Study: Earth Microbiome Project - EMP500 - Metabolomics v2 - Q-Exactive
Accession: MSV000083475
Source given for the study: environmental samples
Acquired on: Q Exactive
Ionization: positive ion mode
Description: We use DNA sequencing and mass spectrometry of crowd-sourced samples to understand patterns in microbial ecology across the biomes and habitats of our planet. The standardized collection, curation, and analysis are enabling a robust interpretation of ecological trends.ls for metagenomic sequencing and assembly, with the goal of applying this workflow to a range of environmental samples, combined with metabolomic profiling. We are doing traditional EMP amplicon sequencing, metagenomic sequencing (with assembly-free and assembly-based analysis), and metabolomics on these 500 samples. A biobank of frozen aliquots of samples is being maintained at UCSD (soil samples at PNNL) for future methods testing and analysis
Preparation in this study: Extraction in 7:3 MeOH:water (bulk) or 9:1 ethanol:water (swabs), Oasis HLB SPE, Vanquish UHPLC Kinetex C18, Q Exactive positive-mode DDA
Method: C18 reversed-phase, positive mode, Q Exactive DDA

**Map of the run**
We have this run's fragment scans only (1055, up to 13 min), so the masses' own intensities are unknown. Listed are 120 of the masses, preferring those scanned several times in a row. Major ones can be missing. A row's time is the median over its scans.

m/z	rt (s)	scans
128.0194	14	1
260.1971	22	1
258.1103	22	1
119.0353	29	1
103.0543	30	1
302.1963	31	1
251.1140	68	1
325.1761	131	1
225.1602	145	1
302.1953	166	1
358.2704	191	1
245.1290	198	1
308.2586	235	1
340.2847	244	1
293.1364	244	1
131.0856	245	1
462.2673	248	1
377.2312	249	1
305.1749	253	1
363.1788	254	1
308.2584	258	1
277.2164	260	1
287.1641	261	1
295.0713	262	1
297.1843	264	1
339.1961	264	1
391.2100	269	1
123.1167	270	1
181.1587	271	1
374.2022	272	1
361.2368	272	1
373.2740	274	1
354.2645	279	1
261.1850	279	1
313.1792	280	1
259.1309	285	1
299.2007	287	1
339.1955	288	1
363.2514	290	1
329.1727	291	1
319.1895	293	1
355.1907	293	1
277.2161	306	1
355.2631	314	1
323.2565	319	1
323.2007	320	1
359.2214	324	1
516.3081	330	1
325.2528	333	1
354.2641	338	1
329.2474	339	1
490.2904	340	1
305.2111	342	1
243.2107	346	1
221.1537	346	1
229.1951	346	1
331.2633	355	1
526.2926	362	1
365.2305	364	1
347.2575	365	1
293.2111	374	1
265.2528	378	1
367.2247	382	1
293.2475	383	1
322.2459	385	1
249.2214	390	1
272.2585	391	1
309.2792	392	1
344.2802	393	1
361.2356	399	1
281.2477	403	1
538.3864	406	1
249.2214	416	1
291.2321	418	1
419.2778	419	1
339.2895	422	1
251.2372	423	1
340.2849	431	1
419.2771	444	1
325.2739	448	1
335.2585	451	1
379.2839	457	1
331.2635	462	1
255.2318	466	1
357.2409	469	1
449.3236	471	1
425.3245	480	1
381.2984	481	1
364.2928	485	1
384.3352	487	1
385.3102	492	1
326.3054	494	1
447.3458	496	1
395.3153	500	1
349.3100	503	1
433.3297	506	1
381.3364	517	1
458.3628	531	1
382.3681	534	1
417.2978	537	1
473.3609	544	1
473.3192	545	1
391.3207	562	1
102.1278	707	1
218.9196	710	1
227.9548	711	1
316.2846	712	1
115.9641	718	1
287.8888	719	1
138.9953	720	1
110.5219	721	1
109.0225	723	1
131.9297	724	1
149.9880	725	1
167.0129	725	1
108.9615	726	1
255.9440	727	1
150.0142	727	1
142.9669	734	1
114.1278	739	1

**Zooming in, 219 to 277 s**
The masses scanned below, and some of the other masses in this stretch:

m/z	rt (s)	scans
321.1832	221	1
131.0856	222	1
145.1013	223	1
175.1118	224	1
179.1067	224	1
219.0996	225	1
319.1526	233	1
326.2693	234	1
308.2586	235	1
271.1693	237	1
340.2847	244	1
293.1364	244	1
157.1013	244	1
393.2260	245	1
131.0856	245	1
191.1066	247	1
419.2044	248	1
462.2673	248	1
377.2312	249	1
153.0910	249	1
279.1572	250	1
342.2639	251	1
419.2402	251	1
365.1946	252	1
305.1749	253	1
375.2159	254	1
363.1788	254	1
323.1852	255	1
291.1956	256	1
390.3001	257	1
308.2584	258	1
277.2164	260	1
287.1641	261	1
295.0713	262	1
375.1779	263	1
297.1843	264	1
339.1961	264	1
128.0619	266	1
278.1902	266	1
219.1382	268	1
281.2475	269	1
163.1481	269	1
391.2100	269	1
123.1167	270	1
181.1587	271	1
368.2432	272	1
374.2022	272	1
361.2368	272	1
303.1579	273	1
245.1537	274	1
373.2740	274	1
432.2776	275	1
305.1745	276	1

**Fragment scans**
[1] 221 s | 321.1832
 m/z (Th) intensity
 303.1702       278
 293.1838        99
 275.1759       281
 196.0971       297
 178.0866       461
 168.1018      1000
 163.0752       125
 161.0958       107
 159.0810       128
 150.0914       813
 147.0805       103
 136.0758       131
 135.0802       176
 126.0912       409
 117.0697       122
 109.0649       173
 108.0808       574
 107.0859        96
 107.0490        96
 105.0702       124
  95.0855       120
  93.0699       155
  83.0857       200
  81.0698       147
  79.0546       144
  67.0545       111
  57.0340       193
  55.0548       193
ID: Fragments with one fitting formula: 161.0958 C11H13O+, 135.0802 C9H11O+, 126.0912 C7H12NO+, 117.0697 C9H9+, 109.0649 C7H9O+, 108.0808 C7H10N+, 107.0859 C8H11+, 107.0490 C7H7O+, 105.0702 C8H9+, 95.0855 C7H11+, 93.0699 C7H9+, 83.0857 C6H11+, 81.0698 C6H9+, 79.0546 C6H7+, 67.0545 C5H7+, 57.0340 C3H5O+.

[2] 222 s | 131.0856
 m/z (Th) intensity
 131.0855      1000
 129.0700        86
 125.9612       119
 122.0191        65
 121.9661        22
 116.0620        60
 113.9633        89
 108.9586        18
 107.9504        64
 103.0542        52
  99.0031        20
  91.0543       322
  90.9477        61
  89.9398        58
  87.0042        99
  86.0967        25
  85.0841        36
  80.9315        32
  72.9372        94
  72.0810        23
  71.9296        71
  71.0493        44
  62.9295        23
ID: The ion is C10H11+. A better scan would help confirm this.

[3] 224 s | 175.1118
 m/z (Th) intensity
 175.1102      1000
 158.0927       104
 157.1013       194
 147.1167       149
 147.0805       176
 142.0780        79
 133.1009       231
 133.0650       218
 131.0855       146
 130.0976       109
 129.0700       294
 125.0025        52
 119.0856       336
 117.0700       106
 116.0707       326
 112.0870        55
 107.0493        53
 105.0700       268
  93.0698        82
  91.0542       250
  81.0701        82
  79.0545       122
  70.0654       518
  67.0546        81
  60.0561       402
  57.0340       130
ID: Mass differences fit H2O to 157.1013, C2H4 to 147.0805, C3H6 to 133.0650, C2H6O to 129.0700. Fragments with one fitting formula: 157.1013 C12H13+, 129.0700 C10H9+, 119.0856 C9H11+, 117.0700 C9H9+, 107.0493 C7H7O+, 105.0700 C8H9+, 93.0698 C7H9+, 91.0542 C7H7+, 81.0701 C6H9+, 79.0545 C6H7+, 67.0546 C5H7+, 57.0340 C3H5O+.

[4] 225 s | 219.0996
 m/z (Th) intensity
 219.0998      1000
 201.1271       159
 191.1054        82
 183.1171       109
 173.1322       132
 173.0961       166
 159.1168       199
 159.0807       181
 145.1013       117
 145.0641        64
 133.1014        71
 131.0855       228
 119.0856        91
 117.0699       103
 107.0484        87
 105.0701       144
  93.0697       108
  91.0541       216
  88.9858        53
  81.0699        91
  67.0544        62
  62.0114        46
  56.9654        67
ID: The ion is C11H16NaO3+. Another ion of the same compound would help confirm this. Estimated probability 0.93.
Annotated peaks:
- m/z 219.0998 C11H16NaO3+ precursor
- m/z 159.0807 C11H11O+
- m/z 145.0641 C10H9O+
- m/z 119.0856 C9H11+ loss of C2H5NaO3
- m/z 117.0699 C9H9+
- m/z 107.0484 C7H7O+ loss of C4H9NaO2
- m/z 105.0701 C8H9+ loss of C3H7NaO3
- m/z 93.0697 C7H9+ loss of C4H7NaO3
- m/z 91.0541 C7H7+ loss of C4H9NaO3
- m/z 81.0699 C6H9+ loss of C5H7NaO3
- m/z 67.0544 C5H7+ loss of C6H9NaO3

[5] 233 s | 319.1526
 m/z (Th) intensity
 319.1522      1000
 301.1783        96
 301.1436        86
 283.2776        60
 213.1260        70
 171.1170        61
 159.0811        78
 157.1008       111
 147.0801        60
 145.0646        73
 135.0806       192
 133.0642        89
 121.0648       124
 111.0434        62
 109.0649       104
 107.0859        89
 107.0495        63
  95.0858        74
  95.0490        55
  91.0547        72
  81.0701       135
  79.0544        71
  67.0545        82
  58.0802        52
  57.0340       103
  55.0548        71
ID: Ion formula probably C16H24NaO5+. Another ion of the same compound would help confirm this. Estimated probability 0.57.
Annotated peaks:
- m/z 319.1522 C16H24NaO5+ precursor
- m/z 213.1260 C13H18NaO+ loss of C3H6O4
- m/z 171.1170 C13H15+
- m/z 159.0811 C11H11O+
- m/z 157.1008 C12H13+
- m/z 147.0801 C10H11O+ loss of C6H13NaO4
- m/z 145.0646 C10H9O+
- m/z 135.0806 C9H11O+ loss of C7H13NaO4
- m/z 133.0642 C9H9O+ loss of C7H15NaO4
- m/z 121.0648 C8H9O+ loss of C8H15NaO4
- m/z 111.0434 C6H7O2+
- m/z 109.0649 C7H9O+
- m/z 107.0859 C8H11+
- m/z 107.0495 C7H7O+
- m/z 95.0858 C7H11+
- m/z 95.0490 C6H7O+
- m/z 91.0547 C7H7+
- m/z 81.0701 C6H9+
- m/z 79.0544 C6H7+
- m/z 67.0545 C5H7+
- m/z 57.0340 C3H5O+
- m/z 55.0548 C4H7+

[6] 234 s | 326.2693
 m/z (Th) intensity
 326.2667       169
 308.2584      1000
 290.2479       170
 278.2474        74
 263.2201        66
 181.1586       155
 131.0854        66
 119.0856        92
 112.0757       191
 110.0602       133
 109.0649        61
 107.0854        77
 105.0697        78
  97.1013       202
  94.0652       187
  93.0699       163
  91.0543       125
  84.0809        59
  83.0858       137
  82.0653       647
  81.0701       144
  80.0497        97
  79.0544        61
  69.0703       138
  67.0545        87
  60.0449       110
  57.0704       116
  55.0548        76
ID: A weak lead: SPB 19:3;O3, C19H35NO3, [M+H]+. Estimated probability 0.74.
Annotated peaks:
- m/z 326.2667 C19H36NO3+ precursor
- m/z 308.2584 C19H34NO2+ loss of H2O
- m/z 290.2479 C19H32NO+ loss of 2 H2O
- m/z 278.2474 C18H32NO+ loss of CH4O2
- m/z 181.1586 C12H21O+ loss of C7H15NO2
- m/z 119.0856 C9H11+
- m/z 112.0757 C6H10NO+
- m/z 110.0602 C6H8NO+
- m/z 109.0649 C7H9O+
- m/z 107.0854 C8H11+
- m/z 105.0697 C8H9+
- m/z 97.1013 C7H13+
- m/z 94.0652 C6H8N+
- m/z 93.0699 C7H9+
- m/z 91.0543 C7H7+
- m/z 84.0809 C5H10N+
- m/z 83.0858 C6H11+
- m/z 82.0653 C5H8N+
- m/z 81.0701 C6H9+
- m/z 80.0497 C5H6N+
- m/z 79.0544 C6H7+
- m/z 69.0703 C5H9+
- m/z 67.0545 C5H7+
- m/z 60.0449 C2H6NO+
- m/z 57.0704 C4H9+
- m/z 55.0548 C4H7+

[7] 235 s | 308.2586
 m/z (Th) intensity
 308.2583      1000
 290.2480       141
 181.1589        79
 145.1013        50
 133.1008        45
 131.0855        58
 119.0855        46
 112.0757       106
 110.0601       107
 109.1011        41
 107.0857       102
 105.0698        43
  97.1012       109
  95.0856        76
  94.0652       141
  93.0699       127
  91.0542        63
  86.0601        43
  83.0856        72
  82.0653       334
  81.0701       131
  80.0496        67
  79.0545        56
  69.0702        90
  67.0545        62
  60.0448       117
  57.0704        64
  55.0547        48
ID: Comes out with scan 6, and the two masses fit one molecule, C19H35NO3, as [M+H]+ there and [M+H-H2O]+ here. The ion is then C19H34NO2+.
Annotated peaks:
- m/z 308.2583 C19H34NO2+ precursor
- m/z 290.2480 C19H32NO+ loss of H2O
- m/z 181.1589 C12H21O+ loss of C7H13NO
- m/z 119.0855 C9H11+ loss of C10H23NO2
- m/z 112.0757 C6H10NO+ loss of C13H24O
- m/z 110.0601 C6H8NO+ loss of C13H26O
- m/z 109.1011 C8H13+ loss of C11H21NO2
- m/z 107.0857 C8H11+
- m/z 105.0698 C8H9+
- m/z 97.1012 C7H13+
- m/z 95.0856 C7H11+
- m/z 94.0652 C6H8N+
- m/z 93.0699 C7H9+
- m/z 91.0542 C7H7+
- m/z 86.0601 C4H8NO+
- m/z 83.0856 C6H11+
- m/z 82.0653 C5H8N+
- m/z 81.0701 C6H9+
- m/z 80.0496 C5H6N+
- m/z 79.0545 C6H7+
- m/z 69.0702 C5H9+
- m/z 67.0545 C5H7+
- m/z 60.0448 C2H6NO+
- m/z 57.0704 C4H9+
- m/z 55.0547 C4H7+

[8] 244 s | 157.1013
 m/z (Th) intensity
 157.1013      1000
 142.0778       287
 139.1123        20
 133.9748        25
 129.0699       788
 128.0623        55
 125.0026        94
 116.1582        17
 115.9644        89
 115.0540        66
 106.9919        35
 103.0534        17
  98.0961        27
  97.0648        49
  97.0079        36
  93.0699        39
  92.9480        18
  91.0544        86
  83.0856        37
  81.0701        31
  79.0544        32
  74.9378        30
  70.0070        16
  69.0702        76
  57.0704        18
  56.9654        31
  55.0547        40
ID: The ion is C12H13+. Estimated probability 1.00.
Annotated peaks:
- m/z 157.1013 C12H13+ precursor
- m/z 142.0778 C11H10+•
- m/z 129.0699 C10H9+ loss of C2H4
- m/z 115.0540 C9H7+ loss of C3H6
- m/z 93.0699 C7H9+ loss of C5H4
- m/z 91.0544 C7H7+ loss of C5H6
- m/z 79.0544 C6H7+ loss of C6H6
- m/z 69.0702 C5H9+ loss of C7H4
- m/z 55.0547 C4H7+ loss of C8H6

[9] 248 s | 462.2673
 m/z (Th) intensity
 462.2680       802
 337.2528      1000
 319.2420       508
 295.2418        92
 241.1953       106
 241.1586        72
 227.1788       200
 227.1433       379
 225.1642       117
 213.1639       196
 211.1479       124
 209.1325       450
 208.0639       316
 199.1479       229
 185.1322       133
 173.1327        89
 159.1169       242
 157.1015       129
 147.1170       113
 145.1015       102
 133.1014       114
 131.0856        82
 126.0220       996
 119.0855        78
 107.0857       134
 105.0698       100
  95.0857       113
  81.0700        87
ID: Ion formula probably C26H40NO4S+. Estimated probability 0.64.
Annotated peaks:
- m/z 462.2680 C26H40NO4S+ precursor
- m/z 337.2528 C24H33O+ loss of C2H7NO3S
- m/z 319.2420 C24H31+
- m/z 295.2418 C22H31+ loss of C4H9NO4S
- m/z 241.1953 C18H25+
- m/z 241.1586 C17H21O+
- m/z 227.1788 C17H23+
- m/z 227.1433 C16H19O+
- m/z 225.1642 C17H21+
- m/z 213.1639 C16H21+
- m/z 211.1479 C16H19+
- m/z 209.1325 C16H17+
- m/z 208.0639 C7H14NO4S+
- m/z 199.1479 C15H19+
- m/z 185.1322 C14H17+
- m/z 173.1327 C13H17+
- m/z 159.1169 C12H15+
- m/z 157.1015 C12H13+
- m/z 126.0220 C2H8NO3S+
- m/z 119.0855 C9H11+
- m/z 107.0857 C8H11+
- m/z 105.0698 C8H9+
- m/z 95.0857 C7H11+
- m/z 81.0700 C6H9+

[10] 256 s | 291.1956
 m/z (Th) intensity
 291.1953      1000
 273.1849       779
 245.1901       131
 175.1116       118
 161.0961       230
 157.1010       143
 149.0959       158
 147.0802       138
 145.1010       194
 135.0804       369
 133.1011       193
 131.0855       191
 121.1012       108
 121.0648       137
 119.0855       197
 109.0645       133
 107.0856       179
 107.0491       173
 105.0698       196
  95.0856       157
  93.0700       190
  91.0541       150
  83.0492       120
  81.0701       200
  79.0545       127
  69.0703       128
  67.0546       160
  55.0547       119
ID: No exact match. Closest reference: Prostaglandin A1, CCCCCC(O)C=CC1C=CC(=O)C1CCCCCCC(=O)O ([M+H-H2O]+ 319.2268), shifted by -28.0313 (-C2H4). Ion formula C18H27O3+. The link is tentative.
Annotated peaks:
- m/z 291.1953 C18H27O3+ precursor
- m/z 273.1849 C18H25O2+ loss of H2O
- m/z 245.1901 C17H25O+ loss of CH2O2
- m/z 175.1116 C12H15O+ loss of C6H12O2
- m/z 161.0961 C11H13O+ loss of C7H14O2
- m/z 157.1010 C12H13+ loss of C6H14O3
- m/z 147.0802 C10H11O+ loss of C8H16O2
- m/z 135.0804 C9H11O+ loss of C9H16O2
- m/z 121.0648 C8H9O+ loss of C10H18O2
- m/z 119.0855 C9H11+ loss of C9H16O3
- m/z 109.0645 C7H9O+ loss of C11H18O2
- m/z 107.0856 C8H11+ loss of C10H16O3
- m/z 107.0491 C7H7O+ loss of C11H20O2
- m/z 105.0698 C8H9+ loss of C10H18O3
- m/z 95.0856 C7H11+ loss of C11H16O3
- m/z 93.0700 C7H9+ loss of C11H18O3
- m/z 91.0541 C7H7+
- m/z 81.0701 C6H9+
- m/z 79.0545 C6H7+
- m/z 69.0703 C5H9+
- m/z 67.0546 C5H7+
- m/z 55.0547 C4H7+

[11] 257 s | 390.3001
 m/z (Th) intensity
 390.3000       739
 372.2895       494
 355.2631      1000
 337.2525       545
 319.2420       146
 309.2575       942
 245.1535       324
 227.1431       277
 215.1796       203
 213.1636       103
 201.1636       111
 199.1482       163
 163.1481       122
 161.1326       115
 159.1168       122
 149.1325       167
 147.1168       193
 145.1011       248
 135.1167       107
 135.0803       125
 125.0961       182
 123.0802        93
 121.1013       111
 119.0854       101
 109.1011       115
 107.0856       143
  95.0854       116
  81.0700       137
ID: The ion is C24H40NO3+. Estimated probability 0.98. Likely class: Steroids and steroid derivatives.
Annotated peaks:
- m/z 390.3000 C24H40NO3+ precursor
- m/z 372.2895 C24H38NO2+ loss of H2O
- m/z 355.2631 C24H35O2+ loss of H2O + NH3
- m/z 337.2525 C24H33O+ loss of 2 H2O + NH3
- m/z 319.2420 C24H31+
- m/z 309.2575 C23H33+
- m/z 245.1535 C16H21O2+ loss of C8H19NO
- m/z 215.1796 C16H23+ loss of C8H17NO3
- m/z 213.1636 C16H21+ loss of C8H19NO3
- m/z 201.1636 C15H21+ loss of C9H19NO3
- m/z 199.1482 C15H19+ loss of C9H21NO3
- m/z 163.1481 C12H19+
- m/z 161.1326 C12H17+
- m/z 159.1168 C12H15+
- m/z 149.1325 C11H17+
- m/z 135.0803 C9H11O+
- m/z 125.0961 C8H13O+
- m/z 123.0802 C8H11O+
- m/z 119.0854 C9H11+
- m/z 109.1011 C8H13+
- m/z 107.0856 C8H11+
- m/z 95.0854 C7H11+
- m/z 81.0700 C6H9+

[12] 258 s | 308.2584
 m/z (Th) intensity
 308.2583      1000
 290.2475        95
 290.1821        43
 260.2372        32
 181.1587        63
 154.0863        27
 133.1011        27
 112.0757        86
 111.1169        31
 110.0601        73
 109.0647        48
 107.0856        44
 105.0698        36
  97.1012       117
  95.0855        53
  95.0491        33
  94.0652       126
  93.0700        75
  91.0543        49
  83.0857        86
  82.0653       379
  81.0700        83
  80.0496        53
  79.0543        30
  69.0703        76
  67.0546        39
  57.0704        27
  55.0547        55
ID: The ion is C19H34NO2+. Estimated probability 0.99.
Annotated peaks:
- m/z 308.2583 C19H34NO2+ precursor
- m/z 290.2475 C19H32NO+ loss of H2O
- m/z 260.2372 C18H30N+ loss of CH4O2
- m/z 181.1587 C12H21O+ loss of C7H13NO
- m/z 154.0863 C8H12NO2+ loss of C11H22
- m/z 112.0757 C6H10NO+ loss of C13H24O
- m/z 111.1169 C8H15+ loss of C11H19NO2
- m/z 110.0601 C6H8NO+ loss of C13H26O
- m/z 109.0647 C7H9O+ loss of C12H25NO
- m/z 107.0856 C8H11+
- m/z 105.0698 C8H9+
- m/z 97.1012 C7H13+
- m/z 95.0855 C7H11+
- m/z 95.0491 C6H7O+
- m/z 94.0652 C6H8N+
- m/z 93.0700 C7H9+
- m/z 91.0543 C7H7+
- m/z 83.0857 C6H11+
- m/z 82.0653 C5H8N+
- m/z 81.0700 C6H9+
- m/z 80.0496 C5H6N+
- m/z 79.0543 C6H7+
- m/z 69.0703 C5H9+
- m/z 67.0546 C5H7+
- m/z 57.0704 C4H9+
- m/z 55.0547 C4H7+

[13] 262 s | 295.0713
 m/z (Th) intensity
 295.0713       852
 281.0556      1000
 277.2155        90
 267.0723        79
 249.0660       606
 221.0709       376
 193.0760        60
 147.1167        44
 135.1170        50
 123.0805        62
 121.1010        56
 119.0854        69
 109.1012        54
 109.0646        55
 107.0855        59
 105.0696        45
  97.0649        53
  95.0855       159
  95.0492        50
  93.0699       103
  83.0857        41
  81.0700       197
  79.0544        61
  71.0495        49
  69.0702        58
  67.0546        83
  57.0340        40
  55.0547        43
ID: The ion is C16H11N2O4+. Estimated probability 0.99.
Annotated peaks:
- m/z 295.0713 C16H11N2O4+ precursor
- m/z 281.0556 C15H9N2O4+ loss of CH2
- m/z 249.0660 C15H9N2O2+ loss of CH2O2
- m/z 221.0709 C14H9N2O+ loss of C2H2O3
- m/z 193.0760 C13H9N2+ loss of C3H2O4

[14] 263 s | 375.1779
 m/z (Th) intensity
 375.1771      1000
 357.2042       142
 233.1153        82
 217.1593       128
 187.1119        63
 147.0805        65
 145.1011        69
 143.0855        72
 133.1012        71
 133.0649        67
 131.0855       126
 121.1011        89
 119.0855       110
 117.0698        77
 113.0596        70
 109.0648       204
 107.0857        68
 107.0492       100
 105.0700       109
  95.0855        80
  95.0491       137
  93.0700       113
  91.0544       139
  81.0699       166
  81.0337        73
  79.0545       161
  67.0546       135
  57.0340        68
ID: Ion formula probably C19H28NaO6+. Estimated probability 0.51.
Annotated peaks:
- m/z 375.1771 C19H28NaO6+ precursor
- m/z 233.1153 C12H18NaO3+ loss of C7H10O3
- m/z 217.1593 C15H21O+ loss of C4H7NaO5
- m/z 187.1119 C13H15O+ loss of C6H13NaO5
- m/z 147.0805 C10H11O+
- m/z 143.0855 C11H11+
- m/z 133.0649 C9H9O+
- m/z 119.0855 C9H11+
- m/z 117.0698 C9H9+
- m/z 113.0596 C6H9O2+
- m/z 109.0648 C7H9O+
- m/z 107.0857 C8H11+
- m/z 107.0492 C7H7O+
- m/z 105.0700 C8H9+
- m/z 95.0855 C7H11+
- m/z 95.0491 C6H7O+
- m/z 93.0700 C7H9+
- m/z 91.0544 C7H7+
- m/z 81.0699 C6H9+
- m/z 81.0337 C5H5O+
- m/z 79.0545 C6H7+
- m/z 67.0546 C5H7+
- m/z 57.0340 C3H5O+

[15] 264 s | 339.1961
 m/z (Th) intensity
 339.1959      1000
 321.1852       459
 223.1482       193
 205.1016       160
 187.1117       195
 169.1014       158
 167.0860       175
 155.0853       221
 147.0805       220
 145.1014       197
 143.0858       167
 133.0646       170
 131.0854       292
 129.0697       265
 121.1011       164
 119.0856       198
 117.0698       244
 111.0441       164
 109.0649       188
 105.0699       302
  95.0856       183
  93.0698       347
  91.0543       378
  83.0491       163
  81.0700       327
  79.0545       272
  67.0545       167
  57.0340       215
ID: The ion is C22H27O3+. Estimated probability 1.00.
Annotated peaks:
- m/z 339.1959 C22H27O3+ precursor
- m/z 321.1852 C22H25O2+ loss of H2O
- m/z 223.1482 C17H19+ loss of C5H8O3
- m/z 205.1016 C16H13+ loss of C6H14O3
- m/z 187.1117 C13H15O+ loss of C9H12O2
- m/z 169.1014 C13H13+ loss of C9H14O3
- m/z 167.0860 C13H11+ loss of C9H16O3
- m/z 155.0853 C12H11+ loss of C10H16O3
- m/z 147.0805 C10H11O+ loss of C12H16O2
- m/z 143.0858 C11H11+ loss of C11H16O3
- m/z 133.0646 C9H9O+
- m/z 129.0697 C10H9+
- m/z 119.0856 C9H11+
- m/z 117.0698 C9H9+
- m/z 111.0441 C6H7O2+
- m/z 109.0649 C7H9O+
- m/z 105.0699 C8H9+
- m/z 95.0856 C7H11+
- m/z 93.0698 C7H9+
- m/z 91.0543 C7H7+
- m/z 83.0491 C5H7O+
- m/z 81.0700 C6H9+
- m/z 79.0545 C6H7+
- m/z 67.0545 C5H7+
- m/z 57.0340 C3H5O+

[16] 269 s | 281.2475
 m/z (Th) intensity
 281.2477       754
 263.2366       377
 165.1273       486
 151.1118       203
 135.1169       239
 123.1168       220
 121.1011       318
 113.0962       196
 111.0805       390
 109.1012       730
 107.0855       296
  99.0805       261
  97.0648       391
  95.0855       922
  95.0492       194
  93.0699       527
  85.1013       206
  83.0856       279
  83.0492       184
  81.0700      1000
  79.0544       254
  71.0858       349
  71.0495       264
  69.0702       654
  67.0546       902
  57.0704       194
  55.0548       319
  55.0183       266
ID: A weak lead: FA 18:1;O, C18H34O3, [M+H-H2O]+. Estimated probability 0.54.
Annotated peaks:
- m/z 281.2477 C18H33O2+ precursor
- m/z 263.2366 C18H31O+ loss of H2O
- m/z 165.1273 C11H17O+ loss of C7H16O
- m/z 151.1118 C10H15O+ loss of C8H18O
- m/z 123.1168 C9H15+ loss of C9H18O2
- m/z 113.0962 C7H13O+ loss of C11H20O
- m/z 111.0805 C7H11O+ loss of C11H22O
- m/z 109.1012 C8H13+ loss of C10H20O2
- m/z 107.0855 C8H11+ loss of C10H22O2
- m/z 99.0805 C6H11O+ loss of C12H22O
- m/z 97.0648 C6H9O+ loss of C12H24O
- m/z 95.0855 C7H11+ loss of C11H22O2
- m/z 95.0492 C6H7O+ loss of C12H26O
- m/z 93.0699 C7H9+ loss of C11H24O2
- m/z 85.1013 C6H13+ loss of C12H20O2
- m/z 83.0856 C6H11+ loss of C12H22O2
- m/z 83.0492 C5H7O+ loss of C13H26O
- m/z 81.0700 C6H9+
- m/z 79.0544 C6H7+
- m/z 71.0858 C5H11+
- m/z 71.0495 C4H7O+
- m/z 69.0702 C5H9+
- m/z 67.0546 C5H7+
- m/z 57.0704 C4H9+
- m/z 55.0548 C4H7+
- m/z 55.0183 C3H3O+

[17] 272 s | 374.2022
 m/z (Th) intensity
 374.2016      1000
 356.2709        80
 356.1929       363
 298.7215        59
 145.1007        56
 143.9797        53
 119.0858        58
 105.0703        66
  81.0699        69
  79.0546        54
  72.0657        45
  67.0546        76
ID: Ion formula probably C20H30NaO5+. What was isolated is the M+1 isotope of that ion.

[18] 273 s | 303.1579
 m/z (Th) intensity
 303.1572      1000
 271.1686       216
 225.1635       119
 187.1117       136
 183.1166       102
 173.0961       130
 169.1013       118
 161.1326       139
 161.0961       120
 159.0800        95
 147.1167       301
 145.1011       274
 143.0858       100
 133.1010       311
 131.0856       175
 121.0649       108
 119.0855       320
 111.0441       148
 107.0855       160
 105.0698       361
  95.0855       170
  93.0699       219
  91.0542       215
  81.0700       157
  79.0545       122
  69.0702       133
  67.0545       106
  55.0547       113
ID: Ion formula probably C16H24NaO4+. Estimated probability 0.75.
Annotated peaks:
- m/z 303.1572 C16H24NaO4+ precursor
- m/z 187.1117 C13H15O+
- m/z 183.1166 C14H15+
- m/z 173.0961 C12H13O+
- m/z 169.1013 C13H13+
- m/z 161.1326 C12H17+ loss of C4H7NaO4
- m/z 161.0961 C11H13O+ loss of C5H11NaO3
- m/z 159.0800 C11H11O+
- m/z 143.0858 C11H11+
- m/z 121.0649 C8H9O+ loss of C8H15NaO3
- m/z 119.0855 C9H11+ loss of C7H13NaO4
- m/z 111.0441 C6H7O2+ loss of C10H17NaO2
- m/z 107.0855 C8H11+ loss of C8H13NaO4
- m/z 105.0698 C8H9+ loss of C8H15NaO4
- m/z 95.0855 C7H11+
- m/z 93.0699 C7H9+
- m/z 91.0542 C7H7+
- m/z 81.0700 C6H9+
- m/z 79.0545 C6H7+
- m/z 69.0702 C5H9+
- m/z 67.0545 C5H7+
- m/z 55.0547 C4H7+

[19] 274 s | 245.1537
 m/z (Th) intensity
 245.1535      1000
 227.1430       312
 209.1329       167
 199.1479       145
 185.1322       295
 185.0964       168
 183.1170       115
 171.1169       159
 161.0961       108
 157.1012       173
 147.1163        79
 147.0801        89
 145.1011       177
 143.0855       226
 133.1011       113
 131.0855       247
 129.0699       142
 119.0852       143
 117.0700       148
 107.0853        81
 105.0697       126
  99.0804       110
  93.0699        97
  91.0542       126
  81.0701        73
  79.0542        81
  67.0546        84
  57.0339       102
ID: Mass differences fit H2O to 227.1430, 2 H2O to 209.1329, CH2O2 to 199.1479, C2H4O2 to 185.1322. Fragments with one fitting formula: 171.1169 C13H15+, 157.1012 C12H13+, 147.0801 C10H11O+, 143.0855 C11H11+, 129.0699 C10H9+, 119.0852 C9H11+, 117.0700 C9H9+, 107.0853 C8H11+, 105.0697 C8H9+, 99.0804 C6H11O+, 93.0699 C7H9+, 91.0542 C7H7+, 81.0701 C6H9+, 79.0542 C6H7+, 67.0546 C5H7+, 57.0339 C3H5O+.

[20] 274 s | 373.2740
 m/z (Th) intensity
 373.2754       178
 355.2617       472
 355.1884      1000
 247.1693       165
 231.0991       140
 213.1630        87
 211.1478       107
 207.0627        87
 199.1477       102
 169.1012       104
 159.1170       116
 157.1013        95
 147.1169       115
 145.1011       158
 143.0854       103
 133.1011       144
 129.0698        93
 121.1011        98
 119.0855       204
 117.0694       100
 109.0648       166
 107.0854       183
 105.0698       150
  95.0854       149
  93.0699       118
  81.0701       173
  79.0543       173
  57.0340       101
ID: The ion is C24H37O3+. Estimated probability 0.98.
Annotated peaks:
- m/z 373.2754 C24H37O3+ precursor
- m/z 247.1693 C16H23O2+ loss of C8H14O
- m/z 213.1630 C16H21+ loss of C8H16O3
- m/z 211.1478 C16H19+ loss of C8H18O3
- m/z 199.1477 C15H19+ loss of C9H18O3
- m/z 169.1012 C13H13+
- m/z 159.1170 C12H15+
- m/z 157.1013 C12H13+
- m/z 143.0854 C11H11+
- m/z 129.0698 C10H9+
- m/z 119.0855 C9H11+
- m/z 117.0694 C9H9+
- m/z 109.0648 C7H9O+
- m/z 107.0854 C8H11+
- m/z 105.0698 C8H9+
- m/z 95.0854 C7H11+
- m/z 93.0699 C7H9+
- m/z 81.0701 C6H9+
- m/z 79.0543 C6H7+
- m/z 57.0340 C3H5O+

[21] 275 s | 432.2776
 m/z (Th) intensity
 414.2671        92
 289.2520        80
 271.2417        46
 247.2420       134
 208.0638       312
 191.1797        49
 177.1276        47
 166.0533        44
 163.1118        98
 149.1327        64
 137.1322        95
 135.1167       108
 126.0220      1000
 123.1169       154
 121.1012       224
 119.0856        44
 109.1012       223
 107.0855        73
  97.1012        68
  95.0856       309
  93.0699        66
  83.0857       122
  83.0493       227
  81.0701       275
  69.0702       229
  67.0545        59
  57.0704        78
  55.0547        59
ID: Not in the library, but it fragments like FA 18:2 amide of taurine offset by +44.0262 = +C2H4O. Likely C22H41NO5S, observed as [M+H]+. The scaffold is a hypothesis.
Annotated peaks:
- m/z 289.2520 C20H33O+
- m/z 177.1276 C12H17O+
- m/z 163.1118 C11H15O+
- m/z 149.1327 C11H17+
- m/z 137.1322 C10H17+
- m/z 126.0220 C2H8NO3S+
- m/z 123.1169 C9H15+
- m/z 119.0856 C9H11+
- m/z 109.1012 C8H13+
- m/z 107.0855 C8H11+
- m/z 97.1012 C7H13+
- m/z 95.0856 C7H11+
- m/z 93.0699 C7H9+
- m/z 83.0857 C6H11+
- m/z 81.0701 C6H9+
- m/z 69.0702 C5H9+
- m/z 67.0545 C5H7+
- m/z 57.0704 C4H9+
- m/z 55.0547 C4H7+

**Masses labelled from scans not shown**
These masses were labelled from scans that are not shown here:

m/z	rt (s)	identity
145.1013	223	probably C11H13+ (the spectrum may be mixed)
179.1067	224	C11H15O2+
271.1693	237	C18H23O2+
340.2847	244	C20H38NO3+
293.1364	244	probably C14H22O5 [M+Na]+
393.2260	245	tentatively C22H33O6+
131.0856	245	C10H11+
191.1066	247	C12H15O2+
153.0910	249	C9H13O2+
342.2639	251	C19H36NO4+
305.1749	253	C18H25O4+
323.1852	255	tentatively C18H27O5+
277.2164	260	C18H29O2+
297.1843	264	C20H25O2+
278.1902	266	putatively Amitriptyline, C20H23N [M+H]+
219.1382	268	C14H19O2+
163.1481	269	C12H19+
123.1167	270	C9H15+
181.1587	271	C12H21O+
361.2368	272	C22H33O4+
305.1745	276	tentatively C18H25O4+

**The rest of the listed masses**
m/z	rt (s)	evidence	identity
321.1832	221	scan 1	unlabelled
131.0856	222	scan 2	probably C10H11+
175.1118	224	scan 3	unlabelled
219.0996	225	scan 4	probably C11H16NaO3+
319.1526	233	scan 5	tentatively C16H24NaO5+
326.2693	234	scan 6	tentatively SPB 19:3;O3, C19H35NO3 [M+H]+
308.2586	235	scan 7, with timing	probably [M+H-H2O]+ of the molecule that gives 326.2693 (tentatively SPB 19:3;O3)
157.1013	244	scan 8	C12H13+
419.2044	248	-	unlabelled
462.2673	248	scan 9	tentatively C26H40NO4S+
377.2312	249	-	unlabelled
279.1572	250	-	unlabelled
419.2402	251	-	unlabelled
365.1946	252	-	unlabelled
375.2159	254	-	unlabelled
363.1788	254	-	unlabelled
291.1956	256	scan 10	C18H27O3+
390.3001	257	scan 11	C24H40NO3+
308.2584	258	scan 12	C19H34NO2+
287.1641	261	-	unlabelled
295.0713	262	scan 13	C16H11N2O4+
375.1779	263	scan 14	tentatively C19H28NaO6+
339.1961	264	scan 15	C22H27O3+
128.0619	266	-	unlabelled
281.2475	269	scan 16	tentatively FA 18:1;O, C18H34O3 [M+H-H2O]+
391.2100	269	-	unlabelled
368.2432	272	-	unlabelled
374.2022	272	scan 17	perhaps an isotope peak of C20H30NaO5+
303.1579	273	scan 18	tentatively C16H24NaO4+
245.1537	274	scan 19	unlabelled
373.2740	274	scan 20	C24H37O3+
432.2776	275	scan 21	probably C22H41NO5S [M+H]+

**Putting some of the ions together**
- At 234 s, 2 masses probably come from one molecule, tentatively SPB 19:3;O3 (C19H35NO3): 326.2693 [M+H]+ and 308.2586 [M+H-H2O]+.